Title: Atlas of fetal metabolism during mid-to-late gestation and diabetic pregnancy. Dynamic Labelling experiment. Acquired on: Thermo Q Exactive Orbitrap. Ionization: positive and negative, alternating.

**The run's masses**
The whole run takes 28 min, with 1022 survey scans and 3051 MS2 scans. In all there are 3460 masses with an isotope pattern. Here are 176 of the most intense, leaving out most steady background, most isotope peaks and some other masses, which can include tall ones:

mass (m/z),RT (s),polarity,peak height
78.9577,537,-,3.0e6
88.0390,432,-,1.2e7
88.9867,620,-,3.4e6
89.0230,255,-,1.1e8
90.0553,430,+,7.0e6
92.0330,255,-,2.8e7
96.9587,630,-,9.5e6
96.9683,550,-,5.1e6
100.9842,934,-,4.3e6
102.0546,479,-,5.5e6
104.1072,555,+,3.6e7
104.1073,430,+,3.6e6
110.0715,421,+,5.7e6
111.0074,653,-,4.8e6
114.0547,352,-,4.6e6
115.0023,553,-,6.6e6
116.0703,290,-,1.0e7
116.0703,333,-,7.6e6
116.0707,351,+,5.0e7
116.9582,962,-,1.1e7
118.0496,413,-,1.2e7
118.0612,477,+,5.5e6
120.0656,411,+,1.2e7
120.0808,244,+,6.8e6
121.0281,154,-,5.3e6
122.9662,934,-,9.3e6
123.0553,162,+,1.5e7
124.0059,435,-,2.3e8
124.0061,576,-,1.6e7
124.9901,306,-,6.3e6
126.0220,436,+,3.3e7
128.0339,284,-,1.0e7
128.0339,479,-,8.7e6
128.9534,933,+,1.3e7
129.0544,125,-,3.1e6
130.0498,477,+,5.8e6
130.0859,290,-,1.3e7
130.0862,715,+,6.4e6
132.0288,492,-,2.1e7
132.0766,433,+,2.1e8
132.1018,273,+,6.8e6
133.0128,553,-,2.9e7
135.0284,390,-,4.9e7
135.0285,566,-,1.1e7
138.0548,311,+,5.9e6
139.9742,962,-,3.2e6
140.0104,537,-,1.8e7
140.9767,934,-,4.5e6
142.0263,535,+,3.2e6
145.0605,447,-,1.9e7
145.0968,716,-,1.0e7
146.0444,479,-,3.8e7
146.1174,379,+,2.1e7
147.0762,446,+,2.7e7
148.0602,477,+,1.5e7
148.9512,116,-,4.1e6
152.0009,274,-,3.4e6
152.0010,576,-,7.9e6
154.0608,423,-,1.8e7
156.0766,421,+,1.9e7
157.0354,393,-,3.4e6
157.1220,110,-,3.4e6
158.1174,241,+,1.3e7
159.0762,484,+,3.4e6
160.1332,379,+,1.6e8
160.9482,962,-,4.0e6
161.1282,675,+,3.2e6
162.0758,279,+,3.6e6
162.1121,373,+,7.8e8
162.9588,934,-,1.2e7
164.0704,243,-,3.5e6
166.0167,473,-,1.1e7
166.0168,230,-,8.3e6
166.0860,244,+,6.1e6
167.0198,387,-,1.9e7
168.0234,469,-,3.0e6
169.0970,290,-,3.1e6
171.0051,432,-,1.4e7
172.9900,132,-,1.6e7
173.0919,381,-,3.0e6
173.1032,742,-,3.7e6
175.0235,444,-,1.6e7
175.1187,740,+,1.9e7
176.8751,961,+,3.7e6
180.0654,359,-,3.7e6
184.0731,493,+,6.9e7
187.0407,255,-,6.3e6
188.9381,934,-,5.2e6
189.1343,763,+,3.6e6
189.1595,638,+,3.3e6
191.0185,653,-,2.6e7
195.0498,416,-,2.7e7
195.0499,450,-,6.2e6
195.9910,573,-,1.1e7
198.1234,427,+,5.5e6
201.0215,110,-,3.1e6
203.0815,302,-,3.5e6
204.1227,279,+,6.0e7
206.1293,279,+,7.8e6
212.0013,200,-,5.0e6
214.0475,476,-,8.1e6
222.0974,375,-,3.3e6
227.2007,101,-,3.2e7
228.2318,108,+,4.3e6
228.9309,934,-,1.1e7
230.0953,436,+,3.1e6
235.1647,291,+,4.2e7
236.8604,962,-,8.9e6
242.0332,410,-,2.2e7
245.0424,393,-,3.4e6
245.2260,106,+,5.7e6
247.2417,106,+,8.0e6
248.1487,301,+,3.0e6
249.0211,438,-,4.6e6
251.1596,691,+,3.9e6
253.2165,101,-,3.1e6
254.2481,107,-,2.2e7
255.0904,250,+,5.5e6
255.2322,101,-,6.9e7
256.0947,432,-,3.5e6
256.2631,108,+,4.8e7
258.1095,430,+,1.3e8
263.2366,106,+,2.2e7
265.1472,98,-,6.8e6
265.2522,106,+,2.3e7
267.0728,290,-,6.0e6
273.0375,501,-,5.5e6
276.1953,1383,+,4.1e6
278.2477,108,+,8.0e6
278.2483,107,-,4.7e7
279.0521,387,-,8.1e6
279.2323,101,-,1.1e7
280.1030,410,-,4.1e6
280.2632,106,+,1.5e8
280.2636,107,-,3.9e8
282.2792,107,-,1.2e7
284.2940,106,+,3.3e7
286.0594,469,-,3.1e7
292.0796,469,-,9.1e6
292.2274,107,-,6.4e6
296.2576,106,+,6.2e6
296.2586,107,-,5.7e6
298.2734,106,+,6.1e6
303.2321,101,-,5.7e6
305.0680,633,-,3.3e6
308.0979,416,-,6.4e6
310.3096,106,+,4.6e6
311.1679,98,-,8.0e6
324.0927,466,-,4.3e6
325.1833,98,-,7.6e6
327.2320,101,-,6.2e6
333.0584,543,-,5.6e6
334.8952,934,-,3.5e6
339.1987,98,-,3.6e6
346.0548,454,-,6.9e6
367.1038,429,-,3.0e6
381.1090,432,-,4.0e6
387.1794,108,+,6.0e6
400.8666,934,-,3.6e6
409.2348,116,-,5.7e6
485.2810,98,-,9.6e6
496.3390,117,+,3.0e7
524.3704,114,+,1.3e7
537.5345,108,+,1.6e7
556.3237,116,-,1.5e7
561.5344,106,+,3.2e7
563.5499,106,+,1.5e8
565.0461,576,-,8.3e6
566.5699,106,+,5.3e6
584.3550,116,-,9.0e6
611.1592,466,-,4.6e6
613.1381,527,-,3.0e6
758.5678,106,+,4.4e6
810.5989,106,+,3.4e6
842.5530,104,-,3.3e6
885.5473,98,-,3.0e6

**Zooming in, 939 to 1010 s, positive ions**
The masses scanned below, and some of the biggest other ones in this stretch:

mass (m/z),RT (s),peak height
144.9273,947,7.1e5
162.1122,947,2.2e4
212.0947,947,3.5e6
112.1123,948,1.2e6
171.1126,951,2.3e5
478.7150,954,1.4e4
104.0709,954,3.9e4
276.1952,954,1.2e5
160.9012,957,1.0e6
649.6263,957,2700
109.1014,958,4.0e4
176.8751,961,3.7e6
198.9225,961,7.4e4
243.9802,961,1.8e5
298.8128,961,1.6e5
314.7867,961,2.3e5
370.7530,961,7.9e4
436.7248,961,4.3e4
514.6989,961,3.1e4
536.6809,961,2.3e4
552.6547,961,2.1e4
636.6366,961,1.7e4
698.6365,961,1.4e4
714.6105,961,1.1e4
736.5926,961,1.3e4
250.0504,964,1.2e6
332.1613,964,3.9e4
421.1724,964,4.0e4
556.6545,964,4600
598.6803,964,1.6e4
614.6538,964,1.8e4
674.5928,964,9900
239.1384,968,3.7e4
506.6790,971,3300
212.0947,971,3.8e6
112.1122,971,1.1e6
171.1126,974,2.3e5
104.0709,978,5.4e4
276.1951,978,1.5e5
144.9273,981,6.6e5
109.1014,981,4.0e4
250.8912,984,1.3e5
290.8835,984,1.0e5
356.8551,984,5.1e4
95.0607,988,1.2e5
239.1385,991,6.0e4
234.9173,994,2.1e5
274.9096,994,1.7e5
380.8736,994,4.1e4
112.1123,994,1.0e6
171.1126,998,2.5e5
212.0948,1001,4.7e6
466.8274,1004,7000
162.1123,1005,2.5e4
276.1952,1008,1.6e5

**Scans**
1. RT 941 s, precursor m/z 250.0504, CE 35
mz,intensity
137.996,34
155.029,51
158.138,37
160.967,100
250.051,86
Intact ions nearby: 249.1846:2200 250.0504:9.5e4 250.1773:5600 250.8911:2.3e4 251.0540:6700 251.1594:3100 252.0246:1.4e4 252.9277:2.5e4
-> Ion formula C7H17KNO4S+; adduct and structure open. This ion alone may not settle the call. (p = 0.95)

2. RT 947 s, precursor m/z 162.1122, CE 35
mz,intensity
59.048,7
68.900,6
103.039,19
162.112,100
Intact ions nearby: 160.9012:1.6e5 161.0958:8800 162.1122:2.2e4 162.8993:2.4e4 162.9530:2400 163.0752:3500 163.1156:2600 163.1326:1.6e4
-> Ion formula C7H16NO3+; adduct and structure open. (p = 1.00)

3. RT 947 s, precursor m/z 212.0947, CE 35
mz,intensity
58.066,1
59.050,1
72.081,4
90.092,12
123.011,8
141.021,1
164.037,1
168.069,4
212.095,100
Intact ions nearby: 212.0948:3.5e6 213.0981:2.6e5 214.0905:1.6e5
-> Ion formula C7H18NO4S+; adduct and structure open. (p = 1.00) Likely class: Organic sulfonic acids and derivatives.

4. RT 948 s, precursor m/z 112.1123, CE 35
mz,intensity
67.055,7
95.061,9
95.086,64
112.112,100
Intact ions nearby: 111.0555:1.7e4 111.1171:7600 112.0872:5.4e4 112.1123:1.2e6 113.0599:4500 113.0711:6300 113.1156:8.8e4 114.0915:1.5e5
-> Ion formula C7H14N+; adduct and structure open. (p = 1.00)

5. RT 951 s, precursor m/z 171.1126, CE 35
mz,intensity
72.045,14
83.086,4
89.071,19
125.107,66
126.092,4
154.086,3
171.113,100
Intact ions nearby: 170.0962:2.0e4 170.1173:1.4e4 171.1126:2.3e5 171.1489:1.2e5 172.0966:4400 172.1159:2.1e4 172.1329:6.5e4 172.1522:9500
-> Ion formula C8H15N2O2+; adduct and structure open. (p = 0.99)

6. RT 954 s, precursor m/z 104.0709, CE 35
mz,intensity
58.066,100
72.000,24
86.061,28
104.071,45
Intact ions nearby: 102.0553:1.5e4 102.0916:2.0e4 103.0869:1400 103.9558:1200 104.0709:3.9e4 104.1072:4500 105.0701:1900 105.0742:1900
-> Ion formula C4H10NO2+; adduct and structure open. (p = 0.94).
Structure candidates for C4H9NO2 [M+H]+, most likely first: 2-(dimethylamino)-2-hydroxyacetaldehyde, CN(C)C(O)C=O (0.20); 1-amino-1-hydroxybutan-2-one, CCC(=O)C(N)O (0.08); Dimethylglycine, CN(C)CC(=O)O (0.08); N-methyl-2-oxopropan-1-amine oxide, CC(=O)C[NH+](C)[O-] (0.07); something else (0.57)

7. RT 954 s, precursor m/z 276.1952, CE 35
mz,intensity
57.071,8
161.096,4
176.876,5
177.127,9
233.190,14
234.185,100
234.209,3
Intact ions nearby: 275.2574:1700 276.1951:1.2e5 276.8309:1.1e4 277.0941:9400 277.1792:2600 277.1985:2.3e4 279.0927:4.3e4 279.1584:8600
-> Ion formula C17H26NO2+; adduct and structure open. (p = 0.93).
Structure candidates for C17H25NO2 [M+H]+, most likely first: CC(C)(C)c1cc(C2CC(=O)N2)cc(C(C)(C)C)c1O (in silico) (0.10); 3-(3,5-ditert-butyl-2-hydroxyphenyl)prop-2-enamide, CC(C)(C)c1cc(C=CC(N)=O)c(O)c(C(C)(C)C)c1 (0.03); something else (0.87)

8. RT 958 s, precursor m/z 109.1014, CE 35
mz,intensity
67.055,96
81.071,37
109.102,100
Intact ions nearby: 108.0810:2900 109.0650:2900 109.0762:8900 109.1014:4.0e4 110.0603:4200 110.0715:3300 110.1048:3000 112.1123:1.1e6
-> Ion formula C8H13+; adduct and structure open. (p = 1.00)

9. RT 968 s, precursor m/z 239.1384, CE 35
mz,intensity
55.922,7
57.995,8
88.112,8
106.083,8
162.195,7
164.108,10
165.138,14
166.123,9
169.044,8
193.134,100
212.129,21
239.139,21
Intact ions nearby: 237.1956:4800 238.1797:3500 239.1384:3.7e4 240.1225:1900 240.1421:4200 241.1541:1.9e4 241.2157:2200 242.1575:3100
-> Ion formula C12H19N2O3+; adduct and structure open. (p = 0.99)

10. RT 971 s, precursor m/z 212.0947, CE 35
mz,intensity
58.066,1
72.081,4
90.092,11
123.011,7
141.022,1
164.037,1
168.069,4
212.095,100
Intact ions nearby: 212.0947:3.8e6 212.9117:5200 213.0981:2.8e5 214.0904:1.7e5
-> Ion formula C7H18NO4S+; adduct and structure open. (p = 1.00) Likely class: Organic sulfonic acids and derivatives.

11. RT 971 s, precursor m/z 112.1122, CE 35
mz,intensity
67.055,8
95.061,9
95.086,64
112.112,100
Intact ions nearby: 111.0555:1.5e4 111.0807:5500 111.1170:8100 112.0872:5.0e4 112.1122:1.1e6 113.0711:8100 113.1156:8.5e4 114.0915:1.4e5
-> Ion formula C7H14N+; adduct and structure open. (p = 1.00)

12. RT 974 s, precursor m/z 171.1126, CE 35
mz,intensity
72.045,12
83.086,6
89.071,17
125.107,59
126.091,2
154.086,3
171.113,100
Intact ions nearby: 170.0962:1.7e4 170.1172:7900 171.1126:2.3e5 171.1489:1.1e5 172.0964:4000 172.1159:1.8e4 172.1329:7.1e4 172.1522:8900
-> Ion formula C8H15N2O2+; adduct and structure open. (p = 0.99)

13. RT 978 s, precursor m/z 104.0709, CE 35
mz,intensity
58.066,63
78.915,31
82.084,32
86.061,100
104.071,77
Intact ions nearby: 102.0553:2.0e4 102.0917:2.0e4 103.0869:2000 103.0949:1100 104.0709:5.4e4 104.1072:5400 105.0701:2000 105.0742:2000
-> Ion formula C4H10NO2+; adduct and structure open. (p = 0.93).
Structure candidates for C4H9NO2 [M+H]+, most likely first: 3-amino-1-hydroxybutan-2-one, CC(N)C(=O)CO (0.04); methyl 2-hydroxypropanimidate, COC(=N)C(C)O (0.03); 3-aminoisobutanoic acid, CC(CN)C(=O)O (0.03); something else (0.90)

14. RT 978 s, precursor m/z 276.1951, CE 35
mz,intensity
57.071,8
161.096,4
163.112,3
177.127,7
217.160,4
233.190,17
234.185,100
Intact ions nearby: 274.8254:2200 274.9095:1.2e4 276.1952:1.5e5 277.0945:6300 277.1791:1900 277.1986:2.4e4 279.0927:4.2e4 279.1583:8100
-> Ion formula C17H26NO2+; adduct and structure open. (p = 0.99)

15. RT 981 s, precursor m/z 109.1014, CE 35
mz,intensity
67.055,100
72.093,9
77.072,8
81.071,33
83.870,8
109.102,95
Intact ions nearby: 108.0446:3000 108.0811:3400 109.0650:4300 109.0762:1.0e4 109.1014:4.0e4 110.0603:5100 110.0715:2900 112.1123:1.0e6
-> Ion formula C8H13+; adduct and structure open. (p = 1.00)

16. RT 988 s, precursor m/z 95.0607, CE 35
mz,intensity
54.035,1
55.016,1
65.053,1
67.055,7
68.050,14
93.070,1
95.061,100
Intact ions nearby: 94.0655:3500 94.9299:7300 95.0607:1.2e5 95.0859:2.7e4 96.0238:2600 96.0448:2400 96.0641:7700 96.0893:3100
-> Ion C5H7N2+, likely [M+H]+ of C5H6N2; structure open. (p = 0.93).
Structure candidates for C5H6N2 [M+H]+, most likely first: 2-methylpyrazine, Cc1cnccn1 (0.37); something else (0.63)

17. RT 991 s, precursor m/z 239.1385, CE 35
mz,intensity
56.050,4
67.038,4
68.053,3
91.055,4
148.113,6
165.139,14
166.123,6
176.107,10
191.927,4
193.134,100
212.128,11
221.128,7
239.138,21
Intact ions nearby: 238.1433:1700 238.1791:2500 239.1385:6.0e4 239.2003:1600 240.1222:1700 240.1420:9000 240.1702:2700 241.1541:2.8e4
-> Ion formula C12H19N2O3+; adduct and structure open. (p = 0.98). Likely class: Carboxylic acids and derivatives.
Structure candidates for C12H18N2O3 [M+H]+, most likely first: O=C(O)C1C2CNCC(C2)C2CCCC(=O)N21 (0.04); 2-amino-6-(2-formyl-5-methylpyrrol-1-yl)hexanoic acid, Cc1ccc(C=O)n1CCCCC(N)C(=O)O (in silico) (0.04); O=C(O)C1CC2(CN1)CC1(CCCC1)NC2=O (0.03); something else (0.89)

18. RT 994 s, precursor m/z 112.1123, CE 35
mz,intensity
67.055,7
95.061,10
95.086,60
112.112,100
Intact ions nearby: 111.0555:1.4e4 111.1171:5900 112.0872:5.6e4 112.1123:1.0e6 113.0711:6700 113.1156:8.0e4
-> Ion formula C7H14N+; adduct and structure open. (p = 1.00)

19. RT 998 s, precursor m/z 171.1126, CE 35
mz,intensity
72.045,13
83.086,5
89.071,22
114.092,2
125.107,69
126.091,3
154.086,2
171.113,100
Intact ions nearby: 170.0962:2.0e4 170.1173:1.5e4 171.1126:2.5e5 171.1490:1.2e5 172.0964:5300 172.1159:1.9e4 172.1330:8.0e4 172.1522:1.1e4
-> Ion formula C8H15N2O2+; adduct and structure open. (p = 0.99)

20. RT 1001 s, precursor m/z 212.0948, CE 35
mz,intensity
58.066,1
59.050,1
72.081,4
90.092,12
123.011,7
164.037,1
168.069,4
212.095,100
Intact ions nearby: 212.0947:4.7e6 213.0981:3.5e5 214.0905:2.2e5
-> Ion formula C7H18NO4S+; adduct and structure open. (p = 1.00)

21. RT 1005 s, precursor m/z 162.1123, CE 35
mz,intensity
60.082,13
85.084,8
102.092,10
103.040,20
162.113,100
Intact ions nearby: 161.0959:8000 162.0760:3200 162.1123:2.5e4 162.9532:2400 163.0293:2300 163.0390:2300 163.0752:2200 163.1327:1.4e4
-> Ion formula C7H16NO3+; adduct and structure open. (p = 1.00)

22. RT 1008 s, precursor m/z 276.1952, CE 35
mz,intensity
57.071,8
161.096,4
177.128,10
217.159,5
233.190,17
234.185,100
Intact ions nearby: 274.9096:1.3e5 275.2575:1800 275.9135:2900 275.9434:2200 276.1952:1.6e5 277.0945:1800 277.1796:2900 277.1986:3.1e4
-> Ion formula C17H26NO2+; adduct and structure open. (p = 0.99)

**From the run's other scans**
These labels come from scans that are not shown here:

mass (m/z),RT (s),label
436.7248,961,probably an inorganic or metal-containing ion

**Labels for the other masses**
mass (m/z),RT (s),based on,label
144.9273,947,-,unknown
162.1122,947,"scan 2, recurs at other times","C7H16NO3+ (perhaps background, or a peak's tail)"
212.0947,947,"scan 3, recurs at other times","C7H18NO4S+ (perhaps background, or a peak's tail)"
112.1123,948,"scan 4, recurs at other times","C7H14N+ (perhaps background, or a peak's tail)"
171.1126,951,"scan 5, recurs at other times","C8H15N2O2+ (perhaps background, or a peak's tail)"
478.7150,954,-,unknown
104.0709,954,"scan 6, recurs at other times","C4H10NO2+ (perhaps background, or a peak's tail)"
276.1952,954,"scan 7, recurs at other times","C17H26NO2+ (perhaps background, or a peak's tail)"
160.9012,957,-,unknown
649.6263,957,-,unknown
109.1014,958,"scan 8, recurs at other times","C8H13+ (perhaps background, or a peak's tail)"
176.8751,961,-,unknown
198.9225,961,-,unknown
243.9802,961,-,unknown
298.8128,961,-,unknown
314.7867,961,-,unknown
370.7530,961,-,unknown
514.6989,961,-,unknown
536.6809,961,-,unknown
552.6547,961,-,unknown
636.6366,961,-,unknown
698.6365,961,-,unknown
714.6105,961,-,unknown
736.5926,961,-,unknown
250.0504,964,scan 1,probably C7H17KNO4S+
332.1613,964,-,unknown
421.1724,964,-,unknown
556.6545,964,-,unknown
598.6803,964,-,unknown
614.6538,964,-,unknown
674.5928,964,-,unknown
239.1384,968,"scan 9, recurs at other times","C12H19N2O3+ (perhaps background, or a peak's tail)"
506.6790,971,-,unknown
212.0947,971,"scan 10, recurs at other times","C7H18NO4S+ (perhaps background, or a peak's tail)"
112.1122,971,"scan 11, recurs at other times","C7H14N+ (perhaps background, or a peak's tail)"
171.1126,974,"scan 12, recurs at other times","C8H15N2O2+ (perhaps background, or a peak's tail)"
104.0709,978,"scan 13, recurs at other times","C4H10NO2+ (perhaps background, or a peak's tail)"
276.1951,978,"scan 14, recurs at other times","C17H26NO2+ (perhaps background, or a peak's tail)"
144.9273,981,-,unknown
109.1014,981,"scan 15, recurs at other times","C8H13+ (perhaps background, or a peak's tail)"
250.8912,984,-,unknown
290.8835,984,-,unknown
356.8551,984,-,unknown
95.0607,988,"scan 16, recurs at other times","probably C5H6N2 [M+H]+ (perhaps background, or a peak's tail)"
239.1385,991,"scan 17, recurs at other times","C12H19N2O3+ (perhaps background, or a peak's tail)"
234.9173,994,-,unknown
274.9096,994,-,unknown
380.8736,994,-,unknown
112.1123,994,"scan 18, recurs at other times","C7H14N+ (perhaps background, or a peak's tail)"
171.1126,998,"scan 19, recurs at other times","C8H15N2O2+ (perhaps background, or a peak's tail)"
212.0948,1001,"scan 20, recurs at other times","C7H18NO4S+ (perhaps background, or a peak's tail)"
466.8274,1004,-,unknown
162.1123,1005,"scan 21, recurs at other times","C7H16NO3+ (perhaps background, or a peak's tail)"
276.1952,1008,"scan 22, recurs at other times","C17H26NO2+ (perhaps background, or a peak's tail)"